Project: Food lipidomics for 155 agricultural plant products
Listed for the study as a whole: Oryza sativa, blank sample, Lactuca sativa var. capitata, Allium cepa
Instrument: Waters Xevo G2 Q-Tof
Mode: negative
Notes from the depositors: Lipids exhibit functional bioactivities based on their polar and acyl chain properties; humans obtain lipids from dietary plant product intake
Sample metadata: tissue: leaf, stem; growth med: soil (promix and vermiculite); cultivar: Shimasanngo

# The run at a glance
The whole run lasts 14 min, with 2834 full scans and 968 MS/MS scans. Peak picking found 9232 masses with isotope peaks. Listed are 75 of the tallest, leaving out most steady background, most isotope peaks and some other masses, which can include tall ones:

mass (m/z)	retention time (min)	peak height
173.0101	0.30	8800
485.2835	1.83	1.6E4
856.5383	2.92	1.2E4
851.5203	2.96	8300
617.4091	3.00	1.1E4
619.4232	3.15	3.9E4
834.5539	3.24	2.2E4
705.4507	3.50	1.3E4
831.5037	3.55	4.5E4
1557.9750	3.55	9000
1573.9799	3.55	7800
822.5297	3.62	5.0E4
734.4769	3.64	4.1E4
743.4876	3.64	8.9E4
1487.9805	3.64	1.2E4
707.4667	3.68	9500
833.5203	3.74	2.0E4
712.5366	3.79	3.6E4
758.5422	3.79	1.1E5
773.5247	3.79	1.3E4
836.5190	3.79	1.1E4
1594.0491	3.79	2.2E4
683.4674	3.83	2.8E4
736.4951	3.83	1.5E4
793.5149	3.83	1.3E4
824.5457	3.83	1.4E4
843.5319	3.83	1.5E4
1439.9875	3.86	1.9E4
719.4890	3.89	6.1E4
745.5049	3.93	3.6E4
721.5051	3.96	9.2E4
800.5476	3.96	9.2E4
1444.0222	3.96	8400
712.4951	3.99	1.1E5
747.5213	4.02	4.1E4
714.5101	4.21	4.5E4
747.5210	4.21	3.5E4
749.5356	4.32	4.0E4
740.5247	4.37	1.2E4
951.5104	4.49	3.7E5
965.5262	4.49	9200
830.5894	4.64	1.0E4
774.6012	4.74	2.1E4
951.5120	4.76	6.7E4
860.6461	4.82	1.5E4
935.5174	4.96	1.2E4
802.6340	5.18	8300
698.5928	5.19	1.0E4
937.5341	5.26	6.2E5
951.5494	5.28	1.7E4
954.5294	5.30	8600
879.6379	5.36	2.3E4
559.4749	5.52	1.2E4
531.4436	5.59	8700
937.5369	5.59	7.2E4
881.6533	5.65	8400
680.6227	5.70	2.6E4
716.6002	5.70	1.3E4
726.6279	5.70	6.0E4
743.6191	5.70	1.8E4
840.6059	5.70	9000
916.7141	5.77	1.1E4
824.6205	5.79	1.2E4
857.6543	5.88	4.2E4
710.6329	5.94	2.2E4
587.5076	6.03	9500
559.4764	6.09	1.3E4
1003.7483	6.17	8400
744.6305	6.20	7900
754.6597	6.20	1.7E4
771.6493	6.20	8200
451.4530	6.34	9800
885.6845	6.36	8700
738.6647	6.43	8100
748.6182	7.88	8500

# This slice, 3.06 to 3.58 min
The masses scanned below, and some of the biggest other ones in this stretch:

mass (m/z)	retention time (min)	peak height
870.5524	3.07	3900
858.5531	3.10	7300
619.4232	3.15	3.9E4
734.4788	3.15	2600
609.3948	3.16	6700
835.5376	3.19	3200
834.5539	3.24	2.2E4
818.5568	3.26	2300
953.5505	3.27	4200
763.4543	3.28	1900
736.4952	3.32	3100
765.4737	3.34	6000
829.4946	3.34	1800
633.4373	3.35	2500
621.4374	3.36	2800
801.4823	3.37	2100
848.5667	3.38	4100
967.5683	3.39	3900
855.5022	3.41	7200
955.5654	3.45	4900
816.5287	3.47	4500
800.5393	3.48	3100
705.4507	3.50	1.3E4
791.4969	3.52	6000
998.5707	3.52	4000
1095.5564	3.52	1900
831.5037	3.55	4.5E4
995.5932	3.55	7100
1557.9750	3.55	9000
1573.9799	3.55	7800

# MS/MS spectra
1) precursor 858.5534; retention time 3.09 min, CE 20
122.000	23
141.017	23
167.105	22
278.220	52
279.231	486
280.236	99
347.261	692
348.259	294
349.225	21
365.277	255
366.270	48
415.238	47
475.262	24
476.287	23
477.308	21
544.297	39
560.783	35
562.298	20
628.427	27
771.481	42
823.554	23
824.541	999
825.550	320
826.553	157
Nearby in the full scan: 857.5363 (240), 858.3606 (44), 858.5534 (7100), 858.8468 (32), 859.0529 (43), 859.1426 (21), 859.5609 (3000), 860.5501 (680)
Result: Best ion formula, uncertain: C45H81NO12P-. A better scan would help confirm this. (p = 0.76).
Peak formulas, by exact mass:
- 279.231 C18H31O2-
- 347.261 C22H35O3-
- 415.238 C25H36O3P-
- 771.481 C41H72O11P- (loss of C4H9NO)

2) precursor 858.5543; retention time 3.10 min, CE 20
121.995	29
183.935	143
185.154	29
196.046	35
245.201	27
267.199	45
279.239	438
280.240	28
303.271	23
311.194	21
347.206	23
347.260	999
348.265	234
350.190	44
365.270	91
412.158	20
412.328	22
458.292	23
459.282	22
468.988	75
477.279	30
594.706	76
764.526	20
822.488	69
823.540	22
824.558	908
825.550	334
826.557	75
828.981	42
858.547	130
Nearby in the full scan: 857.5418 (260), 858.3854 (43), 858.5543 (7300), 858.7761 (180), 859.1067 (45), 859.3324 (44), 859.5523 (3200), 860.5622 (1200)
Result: Best ion formula, uncertain: C45H81NO12P-. A better scan would help confirm this.

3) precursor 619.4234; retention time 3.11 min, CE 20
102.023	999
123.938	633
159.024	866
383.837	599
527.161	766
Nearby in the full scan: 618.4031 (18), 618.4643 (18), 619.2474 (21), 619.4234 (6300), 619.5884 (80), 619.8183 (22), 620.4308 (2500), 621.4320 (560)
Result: Best ion formula, uncertain: C36H59O8-. A better scan would help confirm this. Some main peaks are unassigned, so the spectrum may be mixed.

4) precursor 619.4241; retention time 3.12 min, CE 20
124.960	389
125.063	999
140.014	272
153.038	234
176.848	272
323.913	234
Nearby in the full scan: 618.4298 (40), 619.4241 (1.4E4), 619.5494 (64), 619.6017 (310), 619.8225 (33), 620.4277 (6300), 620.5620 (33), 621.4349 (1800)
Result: Best ion formula, uncertain: C36H59O8-. A better scan would help confirm this. Some main peaks are unassigned, so the spectrum may be mixed.

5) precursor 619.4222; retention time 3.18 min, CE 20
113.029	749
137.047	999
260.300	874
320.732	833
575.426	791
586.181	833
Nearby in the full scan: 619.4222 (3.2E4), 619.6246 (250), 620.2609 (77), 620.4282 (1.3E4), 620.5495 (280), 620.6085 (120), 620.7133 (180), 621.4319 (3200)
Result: Best ion formula, uncertain: C36H59O8-. Some main peaks are unassigned, so the spectrum may be mixed.

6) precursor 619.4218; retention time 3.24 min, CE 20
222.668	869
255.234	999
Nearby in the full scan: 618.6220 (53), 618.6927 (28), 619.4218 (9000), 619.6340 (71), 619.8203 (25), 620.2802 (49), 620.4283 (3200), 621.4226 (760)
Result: Ion formula C36H59O8-; adduct and structure open. A better scan would help confirm this. (p = 0.90).
Peak formulas, by exact mass:
- 255.234 C16H31O2-

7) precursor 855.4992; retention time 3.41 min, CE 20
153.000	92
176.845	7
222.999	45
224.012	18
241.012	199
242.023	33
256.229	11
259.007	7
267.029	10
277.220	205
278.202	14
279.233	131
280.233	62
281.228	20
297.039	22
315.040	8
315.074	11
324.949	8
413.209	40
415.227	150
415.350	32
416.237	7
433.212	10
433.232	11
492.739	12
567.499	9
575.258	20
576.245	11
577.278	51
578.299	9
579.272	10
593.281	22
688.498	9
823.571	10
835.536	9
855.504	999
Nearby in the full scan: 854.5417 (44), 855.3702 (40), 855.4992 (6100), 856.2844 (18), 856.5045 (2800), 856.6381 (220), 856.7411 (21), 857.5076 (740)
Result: Ion formula C45H76O13P-; adduct and structure open. (p = 0.99). Class: Glycerophospholipids.
Peak formulas, by exact mass:
- 279.233 C18H31O2-
- 281.228 C21H29-
- 315.040 C16H12O5P-
- 315.074 C13H15O9-
- 567.499 C35H67O5-
- 575.258 C27H44O11P-
- 577.278 C27H46O11P-
- 579.272 C30H44O9P-
- 855.504 precursor

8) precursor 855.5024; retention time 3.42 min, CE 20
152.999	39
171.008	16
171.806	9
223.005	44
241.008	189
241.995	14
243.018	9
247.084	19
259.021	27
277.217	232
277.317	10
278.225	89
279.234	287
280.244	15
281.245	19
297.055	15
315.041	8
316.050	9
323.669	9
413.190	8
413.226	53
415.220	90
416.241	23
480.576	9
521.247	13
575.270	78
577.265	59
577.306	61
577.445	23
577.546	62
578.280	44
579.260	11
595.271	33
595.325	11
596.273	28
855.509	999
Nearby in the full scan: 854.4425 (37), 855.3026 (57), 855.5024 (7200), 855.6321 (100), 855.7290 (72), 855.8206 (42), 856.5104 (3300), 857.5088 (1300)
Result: Likely the lipid PI 36:5 (C45H77O13P, [M-H]-). (p = 0.90).
Peak formulas, by exact mass:
- 247.084 C10H15O7-
- 277.217 C18H29O2-
- 279.234 C18H31O2-
- 521.247 C24H42O10P-
- 577.306 C31H45O10-
- 855.509 precursor

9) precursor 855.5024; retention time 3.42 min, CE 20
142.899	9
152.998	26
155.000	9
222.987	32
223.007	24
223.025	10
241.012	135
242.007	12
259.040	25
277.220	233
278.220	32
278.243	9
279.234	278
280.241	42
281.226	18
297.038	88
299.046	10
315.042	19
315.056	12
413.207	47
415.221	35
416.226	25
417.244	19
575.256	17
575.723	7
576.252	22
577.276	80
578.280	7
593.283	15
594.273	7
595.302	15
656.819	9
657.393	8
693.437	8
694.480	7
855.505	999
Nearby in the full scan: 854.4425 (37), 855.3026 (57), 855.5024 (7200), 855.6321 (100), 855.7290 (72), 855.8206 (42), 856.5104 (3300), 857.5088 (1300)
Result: Lipid: PI 18:2_18:3 (C45H77O13P, [M-H]-).
Peak formulas, by exact mass:
- 277.220 C18H29O2-
- 279.234 C18H31O2-
- 577.276 C27H46O11P-
- 593.283 C31H46O9P-
- 595.302 C31H48O9P-
- 855.505 precursor

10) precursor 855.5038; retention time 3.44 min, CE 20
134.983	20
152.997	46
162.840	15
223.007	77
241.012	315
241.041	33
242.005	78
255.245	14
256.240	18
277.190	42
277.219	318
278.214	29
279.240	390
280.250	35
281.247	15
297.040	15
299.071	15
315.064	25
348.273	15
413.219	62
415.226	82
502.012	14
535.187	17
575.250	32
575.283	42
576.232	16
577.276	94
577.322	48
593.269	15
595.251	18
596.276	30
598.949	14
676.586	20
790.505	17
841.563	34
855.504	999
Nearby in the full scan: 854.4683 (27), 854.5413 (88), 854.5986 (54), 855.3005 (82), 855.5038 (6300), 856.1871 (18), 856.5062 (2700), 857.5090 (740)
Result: Ion formula C45H76O13P-; adduct and structure open. (p = 0.99).
Peak formulas, by exact mass:
- 152.997 C3H6O5P-
- 277.219 C18H29O2-
- 413.219 C21H33O8-
- 577.276 C27H46O11P-
- 595.251 C26H44O13P-
- 855.504 precursor

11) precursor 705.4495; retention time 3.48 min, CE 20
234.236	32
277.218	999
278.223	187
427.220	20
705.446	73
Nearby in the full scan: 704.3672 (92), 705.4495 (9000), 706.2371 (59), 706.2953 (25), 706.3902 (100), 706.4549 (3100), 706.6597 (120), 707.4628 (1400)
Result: [M-H]- of C40H67O8P; probably CCC=CCC=CCC=CCCCCCCCC(=O)OCC(COP(=O)(O)OC)OC(=O)CCCCCCCC=CCC=CCC=CCC or a near isomer. (p = 0.74).
Peak formulas, by exact mass:
- 277.218 C18H29O2-
- 705.446 precursor

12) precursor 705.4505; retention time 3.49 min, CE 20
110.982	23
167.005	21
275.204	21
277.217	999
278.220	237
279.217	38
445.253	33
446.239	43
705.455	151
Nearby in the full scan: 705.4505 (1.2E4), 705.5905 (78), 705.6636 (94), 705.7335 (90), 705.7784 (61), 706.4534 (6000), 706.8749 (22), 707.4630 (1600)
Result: [M-H]- of C40H67O8P; probably CCC=CCC=CCC=CCCCCCCCC(=O)OCC(COP(=O)(O)OC)OC(=O)CCCCCCCC=CCC=CCC=CCC or a near isomer. (p = 0.73).
Peak formulas, by exact mass:
- 277.217 C18H29O2-
- 705.455 precursor

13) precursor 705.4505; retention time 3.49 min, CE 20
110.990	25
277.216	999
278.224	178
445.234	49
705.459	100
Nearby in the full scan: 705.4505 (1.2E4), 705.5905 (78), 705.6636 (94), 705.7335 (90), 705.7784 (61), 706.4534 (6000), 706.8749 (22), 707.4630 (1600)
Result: [M-H]- of C40H67O8P; probably CCC=CCC=CCC=CCCCCCCCC(=O)OCC(COP(=O)(O)OC)OC(=O)CCCCCCCC=CCC=CCC=CCC or a near isomer. (p = 0.74).
Peak formulas, by exact mass:
- 277.216 C18H29O2-
- 445.234 C22H38O7P-

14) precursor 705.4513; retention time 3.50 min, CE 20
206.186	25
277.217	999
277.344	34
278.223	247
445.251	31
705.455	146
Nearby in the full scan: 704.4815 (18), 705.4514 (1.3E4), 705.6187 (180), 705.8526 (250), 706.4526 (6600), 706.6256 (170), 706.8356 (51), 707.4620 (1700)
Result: [M-H]- of C40H67O8P; probably CCC=CCC=CCC=CCCCCCCCC(=O)OCC(COP(=O)(O)OC)OC(=O)CCCCCCCC=CCC=CCC=CCC or a near isomer. (p = 0.74).
Peak formulas, by exact mass:
- 277.217 C18H29O2-
- 705.455 precursor

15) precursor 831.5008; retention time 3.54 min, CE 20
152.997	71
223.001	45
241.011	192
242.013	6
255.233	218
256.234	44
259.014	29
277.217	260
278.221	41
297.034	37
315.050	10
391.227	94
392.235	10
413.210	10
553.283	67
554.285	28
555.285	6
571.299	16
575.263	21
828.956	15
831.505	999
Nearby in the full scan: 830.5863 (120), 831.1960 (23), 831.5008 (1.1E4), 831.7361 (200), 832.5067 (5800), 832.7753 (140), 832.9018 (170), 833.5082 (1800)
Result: The fragments point to phosphatidylinositol: PI 16:0_18:3, C43H77O13P, [M-H]-. Chain lengths come from the fragments; sn-positions and double-bond positions are open.
Peak formulas, by exact mass:
- 152.997 C3H6O5P-
- 223.001 C6H8O7P-
- 241.011 C6H10O8P-
- 255.233 C16H31O2-
- 259.014 C13H8O4P-
- 277.217 C18H29O2-
- 571.299 C29H48O9P-
- 575.263 C27H44O11P-
- 831.505 precursor

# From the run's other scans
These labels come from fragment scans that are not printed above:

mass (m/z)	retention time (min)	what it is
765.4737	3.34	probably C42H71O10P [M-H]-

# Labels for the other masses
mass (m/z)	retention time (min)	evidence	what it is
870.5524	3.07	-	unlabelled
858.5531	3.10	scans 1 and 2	tentatively C45H81NO12P-
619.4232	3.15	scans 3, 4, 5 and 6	tentatively C36H59O8- (the spectrum may be mixed)
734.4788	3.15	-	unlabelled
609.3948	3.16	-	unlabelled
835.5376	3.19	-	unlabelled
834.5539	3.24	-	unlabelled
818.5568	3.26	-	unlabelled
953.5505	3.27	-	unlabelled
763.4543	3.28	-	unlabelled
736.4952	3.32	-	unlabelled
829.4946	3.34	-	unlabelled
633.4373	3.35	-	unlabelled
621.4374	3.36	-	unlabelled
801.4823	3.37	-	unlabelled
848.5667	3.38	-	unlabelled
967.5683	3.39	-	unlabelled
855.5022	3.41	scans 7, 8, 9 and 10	likely PI 36:5, C45H77O13P [M-H]-
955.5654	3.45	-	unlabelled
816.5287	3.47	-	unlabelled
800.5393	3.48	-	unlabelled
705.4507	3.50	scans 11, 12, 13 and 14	likely CCC=CCC=CCC=CCCCCCCCC(=O)OCC(COP(=O)(O)OC)OC(=O)CCCCCCCC=CCC=CCC=CCC or an isomer, C40H67O8P [M-H]-
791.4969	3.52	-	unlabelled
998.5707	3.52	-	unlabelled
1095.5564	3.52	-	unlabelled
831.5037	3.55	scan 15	PI 16:0_18:3, C43H77O13P [M-H]-
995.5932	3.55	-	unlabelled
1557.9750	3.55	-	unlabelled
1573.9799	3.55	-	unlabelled